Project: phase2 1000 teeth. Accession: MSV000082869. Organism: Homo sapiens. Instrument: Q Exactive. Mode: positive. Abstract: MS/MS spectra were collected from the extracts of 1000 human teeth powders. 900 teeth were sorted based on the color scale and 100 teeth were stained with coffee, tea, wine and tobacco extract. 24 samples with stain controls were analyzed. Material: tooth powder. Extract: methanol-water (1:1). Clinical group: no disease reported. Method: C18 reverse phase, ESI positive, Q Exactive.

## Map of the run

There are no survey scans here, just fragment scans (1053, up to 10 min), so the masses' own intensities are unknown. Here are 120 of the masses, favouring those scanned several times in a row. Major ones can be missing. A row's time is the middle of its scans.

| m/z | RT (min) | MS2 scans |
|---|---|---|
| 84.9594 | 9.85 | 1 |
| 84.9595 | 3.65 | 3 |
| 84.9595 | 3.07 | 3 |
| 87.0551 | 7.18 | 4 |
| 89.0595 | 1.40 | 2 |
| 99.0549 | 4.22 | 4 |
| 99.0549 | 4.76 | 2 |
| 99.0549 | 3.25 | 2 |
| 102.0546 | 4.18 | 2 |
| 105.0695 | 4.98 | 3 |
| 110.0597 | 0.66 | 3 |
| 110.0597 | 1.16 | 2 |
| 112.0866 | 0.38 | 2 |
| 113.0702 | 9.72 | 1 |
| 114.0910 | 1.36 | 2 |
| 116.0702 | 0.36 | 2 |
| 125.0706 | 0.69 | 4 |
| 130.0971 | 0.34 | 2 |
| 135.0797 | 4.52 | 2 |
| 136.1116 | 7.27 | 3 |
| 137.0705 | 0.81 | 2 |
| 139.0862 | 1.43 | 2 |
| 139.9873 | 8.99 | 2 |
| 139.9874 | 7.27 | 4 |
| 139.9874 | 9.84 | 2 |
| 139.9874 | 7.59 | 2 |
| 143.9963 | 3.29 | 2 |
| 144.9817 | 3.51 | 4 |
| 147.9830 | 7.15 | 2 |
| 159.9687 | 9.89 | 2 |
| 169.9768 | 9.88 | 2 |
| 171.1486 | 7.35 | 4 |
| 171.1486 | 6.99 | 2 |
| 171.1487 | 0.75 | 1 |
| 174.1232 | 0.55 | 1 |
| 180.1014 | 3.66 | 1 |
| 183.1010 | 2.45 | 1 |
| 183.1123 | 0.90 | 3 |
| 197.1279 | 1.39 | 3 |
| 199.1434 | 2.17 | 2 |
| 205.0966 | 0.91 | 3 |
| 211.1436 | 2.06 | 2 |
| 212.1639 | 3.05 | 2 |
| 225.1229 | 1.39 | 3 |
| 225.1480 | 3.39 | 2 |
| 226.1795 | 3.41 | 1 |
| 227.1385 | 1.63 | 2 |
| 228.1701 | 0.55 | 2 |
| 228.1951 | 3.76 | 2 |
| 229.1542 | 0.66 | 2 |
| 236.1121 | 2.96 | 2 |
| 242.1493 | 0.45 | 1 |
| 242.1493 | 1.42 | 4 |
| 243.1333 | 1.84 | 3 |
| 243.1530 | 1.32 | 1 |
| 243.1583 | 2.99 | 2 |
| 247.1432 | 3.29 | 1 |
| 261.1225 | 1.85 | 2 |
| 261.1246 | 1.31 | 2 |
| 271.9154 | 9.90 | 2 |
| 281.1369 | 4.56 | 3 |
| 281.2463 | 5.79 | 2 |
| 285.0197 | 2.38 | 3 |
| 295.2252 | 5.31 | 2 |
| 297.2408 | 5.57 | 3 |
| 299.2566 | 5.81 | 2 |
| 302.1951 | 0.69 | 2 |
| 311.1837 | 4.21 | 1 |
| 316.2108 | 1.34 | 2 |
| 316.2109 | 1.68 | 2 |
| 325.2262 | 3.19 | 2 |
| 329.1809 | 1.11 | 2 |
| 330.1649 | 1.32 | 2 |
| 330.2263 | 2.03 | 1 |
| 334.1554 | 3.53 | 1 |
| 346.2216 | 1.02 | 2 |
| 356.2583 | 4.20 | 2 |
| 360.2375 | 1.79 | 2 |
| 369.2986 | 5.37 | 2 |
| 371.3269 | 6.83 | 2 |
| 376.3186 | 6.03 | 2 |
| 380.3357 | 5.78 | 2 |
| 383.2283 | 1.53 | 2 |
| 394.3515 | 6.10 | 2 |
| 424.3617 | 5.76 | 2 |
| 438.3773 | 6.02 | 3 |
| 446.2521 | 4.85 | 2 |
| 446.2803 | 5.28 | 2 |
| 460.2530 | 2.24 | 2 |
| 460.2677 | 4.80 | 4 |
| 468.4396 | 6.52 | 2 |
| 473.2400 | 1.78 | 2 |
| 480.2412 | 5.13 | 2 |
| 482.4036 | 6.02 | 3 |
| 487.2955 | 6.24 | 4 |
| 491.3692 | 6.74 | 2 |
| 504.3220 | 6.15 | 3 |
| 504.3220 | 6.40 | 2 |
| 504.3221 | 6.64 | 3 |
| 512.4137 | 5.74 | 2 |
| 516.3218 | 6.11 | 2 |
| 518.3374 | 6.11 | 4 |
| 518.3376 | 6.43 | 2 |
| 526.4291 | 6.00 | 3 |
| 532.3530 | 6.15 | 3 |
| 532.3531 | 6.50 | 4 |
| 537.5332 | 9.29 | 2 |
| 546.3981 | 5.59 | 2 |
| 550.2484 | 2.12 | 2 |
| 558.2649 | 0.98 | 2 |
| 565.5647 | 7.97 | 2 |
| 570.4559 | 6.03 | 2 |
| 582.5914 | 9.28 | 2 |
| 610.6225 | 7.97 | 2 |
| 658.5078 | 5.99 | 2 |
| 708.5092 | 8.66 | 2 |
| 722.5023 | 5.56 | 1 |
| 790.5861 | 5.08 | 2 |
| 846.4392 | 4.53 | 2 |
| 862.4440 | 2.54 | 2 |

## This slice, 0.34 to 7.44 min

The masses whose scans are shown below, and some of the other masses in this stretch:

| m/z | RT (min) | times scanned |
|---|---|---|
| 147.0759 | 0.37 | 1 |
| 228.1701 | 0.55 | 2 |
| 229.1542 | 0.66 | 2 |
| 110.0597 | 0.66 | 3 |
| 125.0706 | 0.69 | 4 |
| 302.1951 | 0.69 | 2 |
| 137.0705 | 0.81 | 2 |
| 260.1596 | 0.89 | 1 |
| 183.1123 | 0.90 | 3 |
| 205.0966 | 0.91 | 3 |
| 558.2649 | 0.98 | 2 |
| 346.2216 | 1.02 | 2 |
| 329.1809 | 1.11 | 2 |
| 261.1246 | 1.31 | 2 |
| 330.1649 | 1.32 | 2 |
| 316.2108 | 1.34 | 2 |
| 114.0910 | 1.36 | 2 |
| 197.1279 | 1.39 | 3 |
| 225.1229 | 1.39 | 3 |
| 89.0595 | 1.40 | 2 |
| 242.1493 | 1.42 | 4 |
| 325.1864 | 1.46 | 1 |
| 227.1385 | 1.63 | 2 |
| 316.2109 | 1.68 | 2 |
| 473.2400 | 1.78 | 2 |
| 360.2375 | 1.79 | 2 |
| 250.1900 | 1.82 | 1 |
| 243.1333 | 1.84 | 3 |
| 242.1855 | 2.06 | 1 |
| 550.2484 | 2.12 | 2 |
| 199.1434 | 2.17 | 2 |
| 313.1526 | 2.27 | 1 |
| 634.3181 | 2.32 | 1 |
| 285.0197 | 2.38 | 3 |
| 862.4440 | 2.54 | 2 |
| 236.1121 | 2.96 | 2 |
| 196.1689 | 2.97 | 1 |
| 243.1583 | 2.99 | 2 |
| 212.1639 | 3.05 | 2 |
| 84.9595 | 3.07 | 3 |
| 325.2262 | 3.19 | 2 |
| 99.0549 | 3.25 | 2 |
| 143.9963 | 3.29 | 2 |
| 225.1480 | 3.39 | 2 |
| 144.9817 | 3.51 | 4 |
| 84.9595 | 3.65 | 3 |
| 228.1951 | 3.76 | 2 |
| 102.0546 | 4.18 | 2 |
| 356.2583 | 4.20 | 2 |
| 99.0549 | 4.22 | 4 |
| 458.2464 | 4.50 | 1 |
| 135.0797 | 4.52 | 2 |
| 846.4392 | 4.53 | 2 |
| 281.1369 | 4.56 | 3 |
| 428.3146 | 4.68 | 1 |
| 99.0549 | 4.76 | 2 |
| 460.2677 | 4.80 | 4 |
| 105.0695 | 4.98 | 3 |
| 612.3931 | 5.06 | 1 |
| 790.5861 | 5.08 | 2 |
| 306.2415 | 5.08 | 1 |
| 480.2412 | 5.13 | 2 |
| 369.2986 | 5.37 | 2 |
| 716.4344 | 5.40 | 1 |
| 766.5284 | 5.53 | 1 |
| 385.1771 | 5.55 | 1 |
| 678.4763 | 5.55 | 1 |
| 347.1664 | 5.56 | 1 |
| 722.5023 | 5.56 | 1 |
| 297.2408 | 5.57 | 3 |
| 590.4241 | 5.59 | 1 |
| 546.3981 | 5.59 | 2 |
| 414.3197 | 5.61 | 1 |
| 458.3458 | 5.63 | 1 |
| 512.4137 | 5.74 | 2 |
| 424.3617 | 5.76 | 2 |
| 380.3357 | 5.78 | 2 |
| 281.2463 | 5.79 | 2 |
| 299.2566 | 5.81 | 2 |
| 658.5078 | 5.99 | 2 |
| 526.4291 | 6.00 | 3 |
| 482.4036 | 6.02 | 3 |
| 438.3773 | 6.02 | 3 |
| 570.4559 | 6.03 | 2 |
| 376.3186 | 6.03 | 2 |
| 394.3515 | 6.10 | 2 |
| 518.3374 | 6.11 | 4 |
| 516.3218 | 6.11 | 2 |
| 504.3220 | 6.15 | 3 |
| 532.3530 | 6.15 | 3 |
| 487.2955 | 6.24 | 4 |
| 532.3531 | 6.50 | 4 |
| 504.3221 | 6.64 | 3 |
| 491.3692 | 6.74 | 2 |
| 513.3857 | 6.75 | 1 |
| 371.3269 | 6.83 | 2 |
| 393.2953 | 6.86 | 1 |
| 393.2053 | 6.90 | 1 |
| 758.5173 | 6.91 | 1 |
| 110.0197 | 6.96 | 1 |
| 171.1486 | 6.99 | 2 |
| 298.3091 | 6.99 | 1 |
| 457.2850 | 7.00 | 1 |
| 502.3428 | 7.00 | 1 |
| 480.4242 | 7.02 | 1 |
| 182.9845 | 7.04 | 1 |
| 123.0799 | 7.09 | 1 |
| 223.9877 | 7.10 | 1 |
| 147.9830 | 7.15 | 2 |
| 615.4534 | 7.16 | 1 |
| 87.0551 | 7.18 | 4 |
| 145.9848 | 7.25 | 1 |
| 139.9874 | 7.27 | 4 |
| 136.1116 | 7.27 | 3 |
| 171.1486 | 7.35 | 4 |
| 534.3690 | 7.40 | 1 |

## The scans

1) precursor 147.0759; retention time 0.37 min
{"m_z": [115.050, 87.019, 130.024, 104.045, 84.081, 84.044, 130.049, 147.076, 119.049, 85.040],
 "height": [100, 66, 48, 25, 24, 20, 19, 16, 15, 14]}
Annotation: C5H11N2O3+; most likely C5H10N2O3 as [M+H]+. No structure assigned. Confidence 0.94.
Peaks: m/z 84.044 C4H6NO+ (CH5NO2 lost); m/z 85.040 C3H5N2O+ (C2H6O2 lost); m/z 87.019 C2H3N2O2+ (C3H8O lost); m/z 115.050 C4H7N2O2+ (CH4O lost); m/z 130.049 C5H8NO3+ (NH3 lost); m/z 147.076 precursor

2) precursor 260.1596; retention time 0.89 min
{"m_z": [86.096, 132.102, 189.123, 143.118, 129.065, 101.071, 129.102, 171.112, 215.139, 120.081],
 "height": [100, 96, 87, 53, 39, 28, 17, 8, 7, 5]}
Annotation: C11H22N3O4+; most likely C11H21N3O4 as [M+H]+. No structure assigned. Confidence 1.00. Likely class: Polypeptides.
Peaks: m/z 86.096 C5H12N+; m/z 101.071 C4H9N2O+; m/z 120.081 C8H10N+; m/z 129.065 C5H9N2O2+; m/z 129.102 C6H13N2O+; m/z 132.102 C6H14NO2+; m/z 143.118 C7H15N2O+; m/z 171.112 C8H15N2O2+ (C3H7NO2 lost); m/z 189.123 C8H17N2O3+ (C3H5NO lost); m/z 215.139 C10H19N2O3+ (CH3NO lost)
Chance of each structure for C11H21N3O4 [M+H]+: Ala-Gly-Leu, CC(C)CC(NC(=O)CNC(=O)C(C)N)C(=O)O: 45%; Ala-Gly-Ile, CCC(C)C(NC(=O)CNC(=O)C(C)N)C(=O)O: 7%; something else: 48%

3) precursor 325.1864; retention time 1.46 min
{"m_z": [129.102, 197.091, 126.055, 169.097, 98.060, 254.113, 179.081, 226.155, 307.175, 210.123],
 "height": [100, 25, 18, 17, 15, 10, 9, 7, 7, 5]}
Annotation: C15H25N4O4+; most likely C15H24N4O4 as [M+H]+. No structure assigned. Confidence 0.90. Likely class: Carboxylic acids and derivatives.
Peaks: m/z 98.060 C5H8NO+; m/z 126.055 C6H8NO2+; m/z 129.102 C6H13N2O+; m/z 169.097 C8H13N2O2+; m/z 179.081 C9H11N2O2+; m/z 197.091 C9H13N2O3+; m/z 210.123 C10H16N3O2+; m/z 226.155 C11H20N3O2+ (C4H5NO2 lost); m/z 254.113 C11H16N3O4+ (C4H9N lost); m/z 307.175 C15H23N4O3+ (H2O lost)
Chance of each structure for C15H24N4O4 [M+H]+: CC(NC(=O)C1CCCN1C=O)C(=O)NCC(=O)N1CCCC1 (in silico): 16%; something else: 84%

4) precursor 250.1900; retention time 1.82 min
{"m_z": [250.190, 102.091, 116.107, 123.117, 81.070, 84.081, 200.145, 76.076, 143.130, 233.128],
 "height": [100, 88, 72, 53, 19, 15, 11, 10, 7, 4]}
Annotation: Ion C14H24N3O+; neutral C14H23N3O, RDBE 5; structure open.
Peaks: m/z 76.076 C3H10NO+; m/z 81.070 C6H9+; m/z 84.081 C5H10N+; m/z 102.091 C5H12NO+; m/z 116.107 C6H14NO+; m/z 123.117 C9H15+; m/z 250.190 precursor

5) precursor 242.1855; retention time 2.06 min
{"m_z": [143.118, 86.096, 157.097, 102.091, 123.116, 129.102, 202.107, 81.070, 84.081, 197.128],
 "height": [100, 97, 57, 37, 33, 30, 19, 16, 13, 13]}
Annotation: C12H24N3O2+; most likely C12H23N3O2 as [M+H]+. No structure assigned. Confidence 0.82.
Peaks: m/z 81.070 C6H9+; m/z 84.081 C5H10N+; m/z 86.096 C5H12N+; m/z 102.091 C5H12NO+; m/z 123.116 C9H15+; m/z 129.102 C6H13N2O+; m/z 143.118 C7H15N2O+ (C5H9NO lost); m/z 157.097 C7H13N2O2+ (C5H11N lost); m/z 197.128 C10H17N2O2+ (C2H7N lost)

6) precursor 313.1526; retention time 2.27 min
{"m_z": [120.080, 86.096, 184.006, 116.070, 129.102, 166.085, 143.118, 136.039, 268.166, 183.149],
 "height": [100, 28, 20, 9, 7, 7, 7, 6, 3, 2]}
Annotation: Likely Phe-Phe, NC(Cc1ccccc1)C(=O)NC(Cc1ccccc1)C(=O)O or a close isomer (C18H20N2O3, [M+H]+). Confidence 0.89. Likely class: Carboxylic acids and derivatives.
Peaks: m/z 86.096 C5H12N+; m/z 116.070 C5H10NO2+; m/z 120.080 C8H10N+; m/z 129.102 C6H13N2O+; m/z 136.039 C7H6NO2+; m/z 143.118 C7H15N2O+; m/z 166.085 C9H12NO2+

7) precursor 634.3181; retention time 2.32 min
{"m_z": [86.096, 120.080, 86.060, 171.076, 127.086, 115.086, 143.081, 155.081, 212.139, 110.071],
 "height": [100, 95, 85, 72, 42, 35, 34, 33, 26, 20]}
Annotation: Ion formula C29H44N7O9+; adduct and structure open. Confidence 0.99. Likely class: Polypeptides.
Peaks: m/z 86.060 C4H8NO+; m/z 86.096 C5H12N+; m/z 110.071 C5H8N3+; m/z 115.086 C5H11N2O+; m/z 120.080 C8H10N+; m/z 127.086 C6H11N2O+; m/z 143.081 C6H11N2O2+; m/z 155.081 C7H11N2O2+; m/z 171.076 C7H11N2O3+; m/z 212.139 C10H18N3O2+

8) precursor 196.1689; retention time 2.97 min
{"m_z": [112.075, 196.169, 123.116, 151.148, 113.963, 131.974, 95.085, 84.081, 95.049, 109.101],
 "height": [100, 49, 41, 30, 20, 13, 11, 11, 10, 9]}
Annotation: Ion formula probably C12H22NO+. Confidence 0.81.
Peaks: m/z 84.081 C5H10N+; m/z 95.049 C6H7O+; m/z 95.085 C7H11+; m/z 109.101 C8H13+ (C4H9NO lost); m/z 112.075 C6H10NO+ (C6H12 lost); m/z 123.116 C9H15+ (C3H7NO lost); m/z 151.148 C11H19+ (CH3NO lost); m/z 196.169 precursor

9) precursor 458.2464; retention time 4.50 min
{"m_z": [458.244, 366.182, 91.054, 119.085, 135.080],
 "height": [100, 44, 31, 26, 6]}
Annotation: Fragments with one fitting formula: 135.080 C9H11O+, 119.085 C9H11+, 91.054 C7H7+. Possible markers: 91.054 (benzyl or tropylium).

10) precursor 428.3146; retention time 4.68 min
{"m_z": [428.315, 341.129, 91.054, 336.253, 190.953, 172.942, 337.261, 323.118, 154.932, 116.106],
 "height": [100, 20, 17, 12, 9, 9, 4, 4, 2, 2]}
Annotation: Ion formula C27H42NO3+; adduct and structure open.

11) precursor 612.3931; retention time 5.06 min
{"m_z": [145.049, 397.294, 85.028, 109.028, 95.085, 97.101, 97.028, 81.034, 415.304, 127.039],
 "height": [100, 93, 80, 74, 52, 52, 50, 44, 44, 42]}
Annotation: C29H58NO12+; most likely C29H54O12 as [M+NH4]+. No structure assigned. Confidence 0.99.
Peaks: m/z 81.034 C5H5O+; m/z 85.028 C4H5O2+; m/z 95.085 C7H11+; m/z 97.028 C5H5O2+; m/z 97.101 C7H13+; m/z 109.028 C6H5O2+; m/z 127.039 C6H7O3+; m/z 145.049 C6H9O4+; m/z 415.304 C23H43O6+

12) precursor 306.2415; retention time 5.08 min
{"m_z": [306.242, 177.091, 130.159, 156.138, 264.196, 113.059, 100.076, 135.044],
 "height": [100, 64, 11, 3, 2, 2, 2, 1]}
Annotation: Ion formula C19H32NO2+; adduct and structure open. Confidence 0.99.
Peaks: m/z 130.159 C8H20N+; m/z 156.138 C9H18NO+; m/z 177.091 C11H13O2+; m/z 306.242 precursor

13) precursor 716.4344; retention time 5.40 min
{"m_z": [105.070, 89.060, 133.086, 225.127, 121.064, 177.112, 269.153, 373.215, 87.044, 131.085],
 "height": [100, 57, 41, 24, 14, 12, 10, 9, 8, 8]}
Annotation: Ion formula probably C40H62NO10+. Confidence 0.57.
Peaks: m/z 87.044 C4H7O2+; m/z 105.070 C8H9+; m/z 121.064 C8H9O+; m/z 131.085 C10H11+; m/z 225.127 C16H17O+; m/z 269.153 C18H21O2+; m/z 373.215 C26H29O2+

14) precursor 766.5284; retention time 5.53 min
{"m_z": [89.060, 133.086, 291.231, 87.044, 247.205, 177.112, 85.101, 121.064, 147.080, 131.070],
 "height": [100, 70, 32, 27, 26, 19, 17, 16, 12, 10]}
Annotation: Tentatively CCCCCCCCCc1ccc(OCCOCCOCCOCCOCCOCCOCCOCCOCCOCCOCCOCCO)cc1 or a related isomer (C39H72O13, [M+NH4]+). Confidence 0.52.
Peaks: m/z 85.101 C6H13+; m/z 87.044 C4H7O2+; m/z 89.060 C4H9O2+; m/z 121.064 C8H9O+; m/z 131.070 C6H11O3+; m/z 133.086 C6H13O3+; m/z 147.080 C10H11O+; m/z 177.112 C8H17O4+; m/z 247.205 C17H27O+; m/z 291.231 C19H31O2+
Chance of each structure for C39H72O13 [M+NH4]+: CCCCCCCCCc1ccc(OCCOCCOCCOCCOCCOCCOCCOCCOCCOCCOCCOCCO)cc1: 33%; CCCCCCC(C)(C)c1ccc(OCCOCCOCCOCCOCCOCCOCCOCCOCCOCCOCCOCCO)cc1: 4%; something else: 63%

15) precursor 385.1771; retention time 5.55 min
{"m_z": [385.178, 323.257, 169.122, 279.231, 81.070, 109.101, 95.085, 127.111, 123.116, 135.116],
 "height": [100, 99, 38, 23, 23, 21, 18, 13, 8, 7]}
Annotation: Fragments with one fitting formula: 169.122 C10H17O2+, 135.116 C10H15+, 127.111 C8H15O+, 123.116 C9H15+, 109.101 C8H13+, 95.085 C7H11+, 81.070 C6H9+.

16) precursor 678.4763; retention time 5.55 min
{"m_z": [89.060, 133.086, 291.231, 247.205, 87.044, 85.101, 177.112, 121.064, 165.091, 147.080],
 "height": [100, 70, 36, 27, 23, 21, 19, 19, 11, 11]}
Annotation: Tentatively CCCCCCCCCc1ccc(OCCOCCOCCOCCOCCOCCOCCOCCOCCOCCO)cc1 or a related isomer (C35H64O11, [M+NH4]+). Confidence 0.52. Likely class: Phenol ethers.
Peaks: m/z 85.101 C6H13+; m/z 87.044 C4H7O2+; m/z 89.060 C4H9O2+; m/z 121.064 C8H9O+; m/z 133.086 C6H13O3+; m/z 147.080 C10H11O+; m/z 165.091 C10H13O2+; m/z 177.112 C8H17O4+; m/z 247.205 C17H27O+; m/z 291.231 C19H31O2+
Chance of each structure for C35H64O11 [M+NH4]+: CCCCCCCCCc1ccc(OCCOCCOCCOCCOCCOCCOCCOCCOCCOCCO)cc1: 18%; CCCCCCC(C)(C)c1ccc(OCCOCCOCCOCCOCCOCCOCCOCCOCCOCCO)cc1: 14%; CC(C)CC(C)CC(C)c1ccc(OCCOCCOCCOCCOCCOCCOCCOCCOCCOCCO)cc1: 6%; something else: 62%

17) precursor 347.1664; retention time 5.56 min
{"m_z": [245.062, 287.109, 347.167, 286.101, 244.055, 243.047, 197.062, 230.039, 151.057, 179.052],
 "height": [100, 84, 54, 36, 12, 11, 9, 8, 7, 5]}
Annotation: Candidate ion formulas, none certain: C14H28NaO8+, score 0.16.

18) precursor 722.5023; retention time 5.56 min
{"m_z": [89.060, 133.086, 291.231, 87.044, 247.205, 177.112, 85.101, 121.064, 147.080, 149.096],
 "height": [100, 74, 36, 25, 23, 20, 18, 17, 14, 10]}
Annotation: Tentatively CCCCCCCCCc1ccc(OCCOCCOCCOCCOCCOCCOCCOCCOCCOCCOCCO)cc1 or a related isomer (C37H68O12, [M+NH4]+). Confidence 0.52. Likely class: Phenol ethers.
Peaks: m/z 85.101 C6H13+; m/z 87.044 C4H7O2+; m/z 89.060 C4H9O2+; m/z 121.064 C8H9O+; m/z 133.086 C6H13O3+; m/z 147.080 C10H11O+; m/z 149.096 C10H13O+; m/z 177.112 C8H17O4+; m/z 247.205 C17H27O+; m/z 291.231 C19H31O2+
Chance of each structure for C37H68O12 [M+NH4]+: CCCCCCCCCc1ccc(OCCOCCOCCOCCOCCOCCOCCOCCOCCOCCOCCO)cc1: 37%; CCCCCCC(C)(C)c1ccc(OCCOCCOCCOCCOCCOCCOCCOCCOCCOCCOCCO)cc1: 11%; CCC(C)CCC(CC)c1ccc(OCCOCCOCCOCCOCCOCCOCCOCCOCCOCCOCCO)cc1: 6%; something else: 46%

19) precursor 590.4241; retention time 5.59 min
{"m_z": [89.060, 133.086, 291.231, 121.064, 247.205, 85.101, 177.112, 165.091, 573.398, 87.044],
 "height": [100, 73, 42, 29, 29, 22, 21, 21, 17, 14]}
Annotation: Tentatively CCCCCCCCCc1ccc(OCCOCCOCCOCCOCCOCCOCCOCCO)cc1 or a related isomer (C31H56O9, [M+NH4]+). Confidence 0.52. Likely class: Phenol ethers.
Peaks: m/z 85.101 C6H13+; m/z 87.044 C4H7O2+; m/z 121.064 C8H9O+; m/z 165.091 C10H13O2+; m/z 247.205 C17H27O+; m/z 291.231 C19H31O2+; m/z 573.398 C31H57O9+ (NH3 lost)
Chance of each structure for C31H56O9 [M+NH4]+: CCCCCCCCCc1ccc(OCCOCCOCCOCCOCCOCCOCCOCCO)cc1: 30%; CCCCCCC(C)(C)c1ccc(OCCOCCOCCOCCOCCOCCOCCOCCO)cc1: 20%; something else: 50%

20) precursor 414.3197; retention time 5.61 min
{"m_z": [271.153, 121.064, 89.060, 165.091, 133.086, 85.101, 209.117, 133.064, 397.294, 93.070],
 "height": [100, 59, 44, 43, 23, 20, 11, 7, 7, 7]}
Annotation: C23H44NO5+; most likely C23H40O5 as [M+NH4]+. No structure assigned. Confidence 1.00.
Peaks: m/z 85.101 C6H13+; m/z 93.070 C7H9+; m/z 121.064 C8H9O+; m/z 133.064 C9H9O+; m/z 165.091 C10H13O2+; m/z 209.117 C12H17O3+; m/z 271.153 C14H23O5+; m/z 397.294 C23H41O5+ (NH3 lost)

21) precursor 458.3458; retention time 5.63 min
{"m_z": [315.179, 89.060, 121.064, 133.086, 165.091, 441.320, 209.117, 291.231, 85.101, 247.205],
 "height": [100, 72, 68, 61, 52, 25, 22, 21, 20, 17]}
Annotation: C25H48NO6+; most likely C25H44O6 as [M+NH4]+. No structure assigned. Confidence 1.00. Likely class: Benzene and substituted derivatives.
Peaks: m/z 85.101 C6H13+; m/z 121.064 C8H9O+; m/z 165.091 C10H13O2+; m/z 209.117 C12H17O3+; m/z 247.205 C17H27O+; m/z 315.179 C16H27O6+; m/z 441.320 C25H45O6+ (NH3 lost)
Chance of each structure for C25H44O6 [M+NH4]+: CCCCCCC(C)(C)c1ccc(OCCOCCOCCOCCOCCO)cc1: 28%; CCCCCCCCCc1ccc(OCCOCCOCCOCCOCCO)cc1: 14%; something else: 58%

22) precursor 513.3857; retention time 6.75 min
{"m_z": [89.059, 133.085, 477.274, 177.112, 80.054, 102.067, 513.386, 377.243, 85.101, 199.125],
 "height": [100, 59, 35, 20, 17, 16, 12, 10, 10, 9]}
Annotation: Fragments with one fitting formula: 133.085 C6H13O3+, 89.059 C4H9O2+, 85.101 C6H13+. Possible markers: 133.085 (polyethylene glycol unit), 89.059 (polyethylene glycol unit).

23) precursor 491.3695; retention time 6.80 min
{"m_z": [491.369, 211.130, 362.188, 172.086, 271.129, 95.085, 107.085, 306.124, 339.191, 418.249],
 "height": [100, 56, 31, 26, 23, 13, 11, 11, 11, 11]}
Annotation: Ion formula probably C28H52NaO5+. A better scan would help confirm this. Confidence 0.69.
Peaks: m/z 95.085 C7H11+; m/z 107.085 C8H11+; m/z 211.130 C10H20NaO3+; m/z 491.369 precursor

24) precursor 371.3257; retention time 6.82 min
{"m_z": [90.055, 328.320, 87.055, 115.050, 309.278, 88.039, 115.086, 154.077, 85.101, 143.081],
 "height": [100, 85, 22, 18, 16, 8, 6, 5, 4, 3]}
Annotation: Ion formula C21H43N2O3+; adduct and structure open. Confidence 0.96.
Peaks: m/z 87.055 C3H7N2O+; m/z 88.039 C3H6NO2+; m/z 90.055 C3H8NO2+; m/z 115.050 C4H7N2O2+; m/z 115.086 C5H11N2O+; m/z 309.278 C20H37O2+ (CH6N2O lost); m/z 328.320 C20H42NO2+ (HNCO lost)

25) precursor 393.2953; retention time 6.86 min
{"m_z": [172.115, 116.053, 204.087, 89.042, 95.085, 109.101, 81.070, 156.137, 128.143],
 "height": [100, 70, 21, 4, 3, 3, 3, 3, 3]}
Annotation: Candidate ion formulas, none certain: C20H45N2OS2+, score 0.09.

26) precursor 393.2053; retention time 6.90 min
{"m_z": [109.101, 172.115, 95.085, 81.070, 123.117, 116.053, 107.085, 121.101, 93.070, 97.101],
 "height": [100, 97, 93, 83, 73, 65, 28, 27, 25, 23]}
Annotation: C18H37N2OS3+; most likely C18H36N2OS3 as [M+H]+. No structure assigned. A better scan would help confirm this. Confidence 0.70.
Peaks: m/z 81.070 C6H9+; m/z 93.070 C7H9+; m/z 95.085 C7H11+; m/z 97.101 C7H13+; m/z 107.085 C8H11+; m/z 109.101 C8H13+; m/z 116.053 C5H10NS+; m/z 121.101 C9H13+; m/z 123.117 C9H15+; m/z 172.115 C9H18NS+

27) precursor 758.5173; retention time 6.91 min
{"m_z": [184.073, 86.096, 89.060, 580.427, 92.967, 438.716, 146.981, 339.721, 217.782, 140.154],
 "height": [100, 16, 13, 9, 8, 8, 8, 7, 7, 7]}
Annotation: Fragments with one fitting formula: 89.060 C4H9O2+, 86.096 C5H12N+.

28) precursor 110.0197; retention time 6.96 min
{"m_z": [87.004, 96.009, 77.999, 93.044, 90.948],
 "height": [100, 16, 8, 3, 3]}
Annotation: Likely inorganic or metal-containing ion. Confidence 0.92.

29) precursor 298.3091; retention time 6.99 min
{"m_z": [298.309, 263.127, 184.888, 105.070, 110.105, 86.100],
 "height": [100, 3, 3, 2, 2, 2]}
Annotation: Ion formula probably C19H40NO+.

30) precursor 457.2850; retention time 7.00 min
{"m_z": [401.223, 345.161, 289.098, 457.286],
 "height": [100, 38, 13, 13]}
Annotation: C28H42O3P+; most likely C28H41O3P as [M+H]+. No structure assigned. Confidence 0.71.
Peaks: m/z 289.098 C16H18O3P+; m/z 345.161 C20H26O3P+; m/z 401.223 C24H34O3P+ (C4H8 lost); m/z 457.286 precursor
Chance of each structure for C28H41O3P [M+H]+: CC(C)(C)c1cc(C(C)(C)C)c2op(O)oc3c(C(C)(C)C)cc(C(C)(C)C)cc3c2c1: 27%; something else: 73%

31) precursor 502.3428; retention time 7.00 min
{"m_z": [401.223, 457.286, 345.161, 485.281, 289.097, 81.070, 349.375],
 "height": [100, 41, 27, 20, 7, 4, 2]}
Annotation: Losses from the precursor: C2H7N to 457.286. Candidate ion formulas, none certain: C30H49NO3P+, score 0.22.

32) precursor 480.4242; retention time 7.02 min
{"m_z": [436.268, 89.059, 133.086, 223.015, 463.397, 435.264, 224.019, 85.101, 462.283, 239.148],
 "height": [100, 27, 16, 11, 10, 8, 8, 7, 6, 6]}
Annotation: Ion formula C26H58NO6+; adduct and structure open.

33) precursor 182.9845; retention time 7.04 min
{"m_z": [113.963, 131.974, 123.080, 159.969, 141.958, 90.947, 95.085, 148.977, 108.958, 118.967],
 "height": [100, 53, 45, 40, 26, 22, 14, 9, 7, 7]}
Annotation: Likely inorganic or metal-containing ion. Confidence 0.80.

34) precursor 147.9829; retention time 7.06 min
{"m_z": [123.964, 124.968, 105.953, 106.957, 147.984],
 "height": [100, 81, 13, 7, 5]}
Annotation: Likely inorganic or metal-containing ion. Confidence 0.80.

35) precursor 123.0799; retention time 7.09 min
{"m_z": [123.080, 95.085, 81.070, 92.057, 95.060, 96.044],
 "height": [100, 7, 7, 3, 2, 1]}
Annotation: C8H11O+; most likely C8H10O as [M+H]+. No structure assigned. Confidence 0.75.
Peaks: m/z 81.070 C6H9+ (C2H2O lost); m/z 95.085 C7H11+ (CO lost); m/z 123.080 precursor

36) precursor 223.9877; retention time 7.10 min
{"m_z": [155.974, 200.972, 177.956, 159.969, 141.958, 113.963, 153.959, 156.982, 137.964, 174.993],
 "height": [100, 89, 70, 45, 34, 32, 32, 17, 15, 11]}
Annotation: Likely inorganic or metal-containing ion. Confidence 0.80.

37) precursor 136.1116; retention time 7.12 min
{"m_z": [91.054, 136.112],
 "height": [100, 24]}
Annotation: Ion formula C9H14N+; adduct and structure open. A better scan would help confirm this. Confidence 0.98.
Peaks: m/z 91.054 C7H7+ (C2H7N lost); m/z 136.112 precursor

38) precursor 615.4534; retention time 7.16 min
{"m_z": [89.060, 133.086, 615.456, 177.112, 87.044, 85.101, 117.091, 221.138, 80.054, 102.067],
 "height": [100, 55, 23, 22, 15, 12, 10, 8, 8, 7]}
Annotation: Fragments with one fitting formula: 133.086 C6H13O3+, 117.091 C6H13O2+, 89.060 C4H9O2+, 87.044 C4H7O2+, 85.101 C6H13+. Possible markers: 133.086 (polyethylene glycol unit), 89.060 (polyethylene glycol unit).

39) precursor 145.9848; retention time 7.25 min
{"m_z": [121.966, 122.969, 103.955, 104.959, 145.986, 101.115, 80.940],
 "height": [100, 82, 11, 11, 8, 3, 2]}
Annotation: Likely inorganic or metal-containing ion. Confidence 0.80.

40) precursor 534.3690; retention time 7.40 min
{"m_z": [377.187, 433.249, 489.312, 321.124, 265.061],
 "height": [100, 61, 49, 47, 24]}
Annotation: Formula only (level 4): C31H52NO4P, [M+H]+.
Peaks: m/z 265.061 C13H14O4P+; m/z 321.124 C17H22O4P+; m/z 377.187 C21H30O4P+; m/z 433.249 C25H38O4P+; m/z 489.312 C29H46O4P+ (C2H7N lost)

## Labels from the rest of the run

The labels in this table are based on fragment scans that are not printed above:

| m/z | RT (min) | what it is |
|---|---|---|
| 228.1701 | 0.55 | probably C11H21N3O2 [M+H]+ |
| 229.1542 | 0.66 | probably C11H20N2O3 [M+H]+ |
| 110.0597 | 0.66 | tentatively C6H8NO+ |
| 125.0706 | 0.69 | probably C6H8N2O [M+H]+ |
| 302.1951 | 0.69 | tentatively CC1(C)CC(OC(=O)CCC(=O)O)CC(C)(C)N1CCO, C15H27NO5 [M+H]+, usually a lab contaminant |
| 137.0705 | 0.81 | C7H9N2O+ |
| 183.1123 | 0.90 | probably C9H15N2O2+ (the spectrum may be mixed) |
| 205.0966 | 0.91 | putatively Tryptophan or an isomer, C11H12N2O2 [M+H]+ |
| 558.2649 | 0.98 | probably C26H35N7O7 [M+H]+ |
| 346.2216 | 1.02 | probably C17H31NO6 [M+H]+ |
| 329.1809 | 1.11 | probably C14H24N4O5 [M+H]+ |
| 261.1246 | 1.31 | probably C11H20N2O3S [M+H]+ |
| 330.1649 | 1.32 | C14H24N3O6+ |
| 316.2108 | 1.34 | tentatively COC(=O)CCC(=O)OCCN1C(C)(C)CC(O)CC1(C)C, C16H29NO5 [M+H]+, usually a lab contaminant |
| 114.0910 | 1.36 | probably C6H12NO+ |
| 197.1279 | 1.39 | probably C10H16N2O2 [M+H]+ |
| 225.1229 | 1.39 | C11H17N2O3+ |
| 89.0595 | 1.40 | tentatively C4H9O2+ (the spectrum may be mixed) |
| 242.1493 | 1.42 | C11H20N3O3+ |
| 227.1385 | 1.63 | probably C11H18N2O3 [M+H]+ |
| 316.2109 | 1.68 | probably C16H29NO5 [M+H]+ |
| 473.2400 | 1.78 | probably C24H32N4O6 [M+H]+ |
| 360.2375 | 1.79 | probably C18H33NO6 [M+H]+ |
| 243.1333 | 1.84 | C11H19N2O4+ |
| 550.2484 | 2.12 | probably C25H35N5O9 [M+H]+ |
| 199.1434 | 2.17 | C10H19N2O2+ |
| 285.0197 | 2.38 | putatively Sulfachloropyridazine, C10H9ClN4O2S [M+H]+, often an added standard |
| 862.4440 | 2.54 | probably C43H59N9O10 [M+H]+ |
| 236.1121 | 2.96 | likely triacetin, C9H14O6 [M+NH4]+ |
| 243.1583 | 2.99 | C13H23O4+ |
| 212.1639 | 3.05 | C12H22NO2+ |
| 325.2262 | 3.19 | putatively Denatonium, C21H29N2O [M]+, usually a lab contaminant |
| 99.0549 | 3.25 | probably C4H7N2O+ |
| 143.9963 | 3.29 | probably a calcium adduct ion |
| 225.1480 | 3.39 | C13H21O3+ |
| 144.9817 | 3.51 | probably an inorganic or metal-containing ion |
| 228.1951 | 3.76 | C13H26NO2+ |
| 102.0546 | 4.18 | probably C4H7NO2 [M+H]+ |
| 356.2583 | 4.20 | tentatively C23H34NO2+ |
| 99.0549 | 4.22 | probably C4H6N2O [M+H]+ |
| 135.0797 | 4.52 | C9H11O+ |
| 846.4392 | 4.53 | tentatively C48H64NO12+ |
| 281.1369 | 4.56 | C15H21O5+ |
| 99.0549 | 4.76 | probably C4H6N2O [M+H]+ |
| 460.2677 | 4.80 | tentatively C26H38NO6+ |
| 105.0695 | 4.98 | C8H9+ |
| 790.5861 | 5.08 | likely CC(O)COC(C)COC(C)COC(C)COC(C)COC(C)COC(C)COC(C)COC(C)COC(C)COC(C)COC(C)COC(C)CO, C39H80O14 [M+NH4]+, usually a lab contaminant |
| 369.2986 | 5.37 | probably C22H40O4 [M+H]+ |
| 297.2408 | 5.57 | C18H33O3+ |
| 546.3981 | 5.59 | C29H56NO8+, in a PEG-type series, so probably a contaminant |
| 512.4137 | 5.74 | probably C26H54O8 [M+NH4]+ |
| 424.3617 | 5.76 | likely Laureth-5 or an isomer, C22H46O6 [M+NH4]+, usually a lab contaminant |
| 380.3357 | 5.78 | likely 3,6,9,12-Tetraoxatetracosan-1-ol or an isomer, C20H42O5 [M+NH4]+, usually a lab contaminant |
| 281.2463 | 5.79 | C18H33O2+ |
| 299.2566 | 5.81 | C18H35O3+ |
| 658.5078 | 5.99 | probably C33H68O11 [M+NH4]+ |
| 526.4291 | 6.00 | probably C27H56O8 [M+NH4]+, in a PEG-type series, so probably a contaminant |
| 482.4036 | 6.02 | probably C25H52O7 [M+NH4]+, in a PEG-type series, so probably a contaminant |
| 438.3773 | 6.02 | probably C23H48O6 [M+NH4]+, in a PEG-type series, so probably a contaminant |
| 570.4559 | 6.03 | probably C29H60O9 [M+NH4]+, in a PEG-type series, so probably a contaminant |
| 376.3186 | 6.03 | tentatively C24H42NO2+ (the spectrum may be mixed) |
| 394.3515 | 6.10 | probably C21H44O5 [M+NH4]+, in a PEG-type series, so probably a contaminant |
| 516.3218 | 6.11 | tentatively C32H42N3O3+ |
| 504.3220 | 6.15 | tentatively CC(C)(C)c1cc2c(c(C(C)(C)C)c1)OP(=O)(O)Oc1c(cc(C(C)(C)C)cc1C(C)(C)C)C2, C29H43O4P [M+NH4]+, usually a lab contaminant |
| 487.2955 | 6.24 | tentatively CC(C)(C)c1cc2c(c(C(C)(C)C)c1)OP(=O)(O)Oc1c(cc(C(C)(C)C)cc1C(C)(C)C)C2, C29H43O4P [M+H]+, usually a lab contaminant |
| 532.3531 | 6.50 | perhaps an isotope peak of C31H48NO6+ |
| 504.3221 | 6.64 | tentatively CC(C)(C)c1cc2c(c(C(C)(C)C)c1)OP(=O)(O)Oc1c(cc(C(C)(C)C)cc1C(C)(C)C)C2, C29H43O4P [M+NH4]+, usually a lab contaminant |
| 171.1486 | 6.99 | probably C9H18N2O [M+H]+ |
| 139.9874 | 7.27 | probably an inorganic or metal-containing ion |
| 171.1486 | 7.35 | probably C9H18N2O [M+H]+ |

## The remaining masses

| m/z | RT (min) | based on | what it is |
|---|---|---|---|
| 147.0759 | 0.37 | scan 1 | probably C5H10N2O3 [M+H]+ |
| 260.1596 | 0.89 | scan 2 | probably C11H21N3O4 [M+H]+ |
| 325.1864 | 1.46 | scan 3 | probably C15H24N4O4 [M+H]+ |
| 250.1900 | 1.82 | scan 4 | C14H24N3O+ |
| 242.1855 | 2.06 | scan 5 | probably C12H23N3O2 [M+H]+ |
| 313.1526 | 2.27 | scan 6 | likely Phe-Phe or an isomer, C18H20N2O3 [M+H]+ |
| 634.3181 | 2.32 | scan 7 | C29H44N7O9+ |
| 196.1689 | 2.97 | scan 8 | tentatively C12H22NO+ |
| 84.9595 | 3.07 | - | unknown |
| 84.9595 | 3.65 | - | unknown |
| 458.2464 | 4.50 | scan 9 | unknown |
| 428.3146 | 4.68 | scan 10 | probably C27H42NO3+ |
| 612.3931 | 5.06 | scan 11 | probably C29H54O12 [M+NH4]+ |
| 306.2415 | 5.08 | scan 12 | C19H32NO2+ |
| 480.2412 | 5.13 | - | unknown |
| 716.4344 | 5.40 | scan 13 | tentatively C40H62NO10+ |
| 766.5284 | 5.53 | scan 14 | tentatively CCCCCCCCCc1ccc(OCCOCCOCCOCCOCCOCCOCCOCCOCCOCCOCCOCCO)cc1 or an isomer, C39H72O13 [M+NH4]+, usually a lab contaminant |
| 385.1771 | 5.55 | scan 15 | unknown |
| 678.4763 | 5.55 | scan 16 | tentatively CCCCCCCCCc1ccc(OCCOCCOCCOCCOCCOCCOCCOCCOCCOCCO)cc1 or an isomer, C35H64O11 [M+NH4]+, usually a lab contaminant |
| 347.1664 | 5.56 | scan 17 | unknown |
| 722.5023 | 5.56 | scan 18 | tentatively CCCCCCCCCc1ccc(OCCOCCOCCOCCOCCOCCOCCOCCOCCOCCOCCO)cc1 or an isomer, C37H68O12 [M+NH4]+, usually a lab contaminant |
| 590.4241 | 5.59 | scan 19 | tentatively CCCCCCCCCc1ccc(OCCOCCOCCOCCOCCOCCOCCOCCO)cc1 or an isomer, C31H56O9 [M+NH4]+, usually a lab contaminant |
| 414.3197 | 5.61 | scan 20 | probably C23H40O5 [M+NH4]+, in a PEG-type series, so probably a contaminant |
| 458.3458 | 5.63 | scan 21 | probably C25H44O6 [M+NH4]+, in a PEG-type series, so probably a contaminant |
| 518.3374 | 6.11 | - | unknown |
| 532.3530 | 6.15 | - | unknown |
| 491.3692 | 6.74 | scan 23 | tentatively C28H52NaO5+ |
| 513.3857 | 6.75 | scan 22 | unknown |
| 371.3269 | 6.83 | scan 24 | C21H43N2O3+ |
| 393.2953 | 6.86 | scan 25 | unknown |
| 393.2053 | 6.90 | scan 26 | probably C18H36N2OS3 [M+H]+ |
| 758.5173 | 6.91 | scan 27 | unknown |
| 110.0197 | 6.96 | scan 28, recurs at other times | probably an inorganic or metal-containing ion (perhaps background, or a peak's tail) |
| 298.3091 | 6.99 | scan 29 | tentatively C19H40NO+ |
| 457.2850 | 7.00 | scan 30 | probably C28H41O3P [M+H]+ |
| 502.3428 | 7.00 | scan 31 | unknown |
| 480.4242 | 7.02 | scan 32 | probably C26H58NO6+ |
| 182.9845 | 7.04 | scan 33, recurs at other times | probably an inorganic or metal-containing ion (perhaps background, or a peak's tail) |
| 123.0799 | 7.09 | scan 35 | probably C8H10O [M+H]+ |
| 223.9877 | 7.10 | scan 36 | probably an inorganic or metal-containing ion |
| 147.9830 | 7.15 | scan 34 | probably an inorganic or metal-containing ion |
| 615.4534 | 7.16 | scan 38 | unknown |
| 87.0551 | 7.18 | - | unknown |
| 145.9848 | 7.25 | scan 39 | probably an inorganic or metal-containing ion |
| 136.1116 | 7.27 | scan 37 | probably C9H14N+ |
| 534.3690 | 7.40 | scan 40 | probably C31H52NO4P [M+H]+ |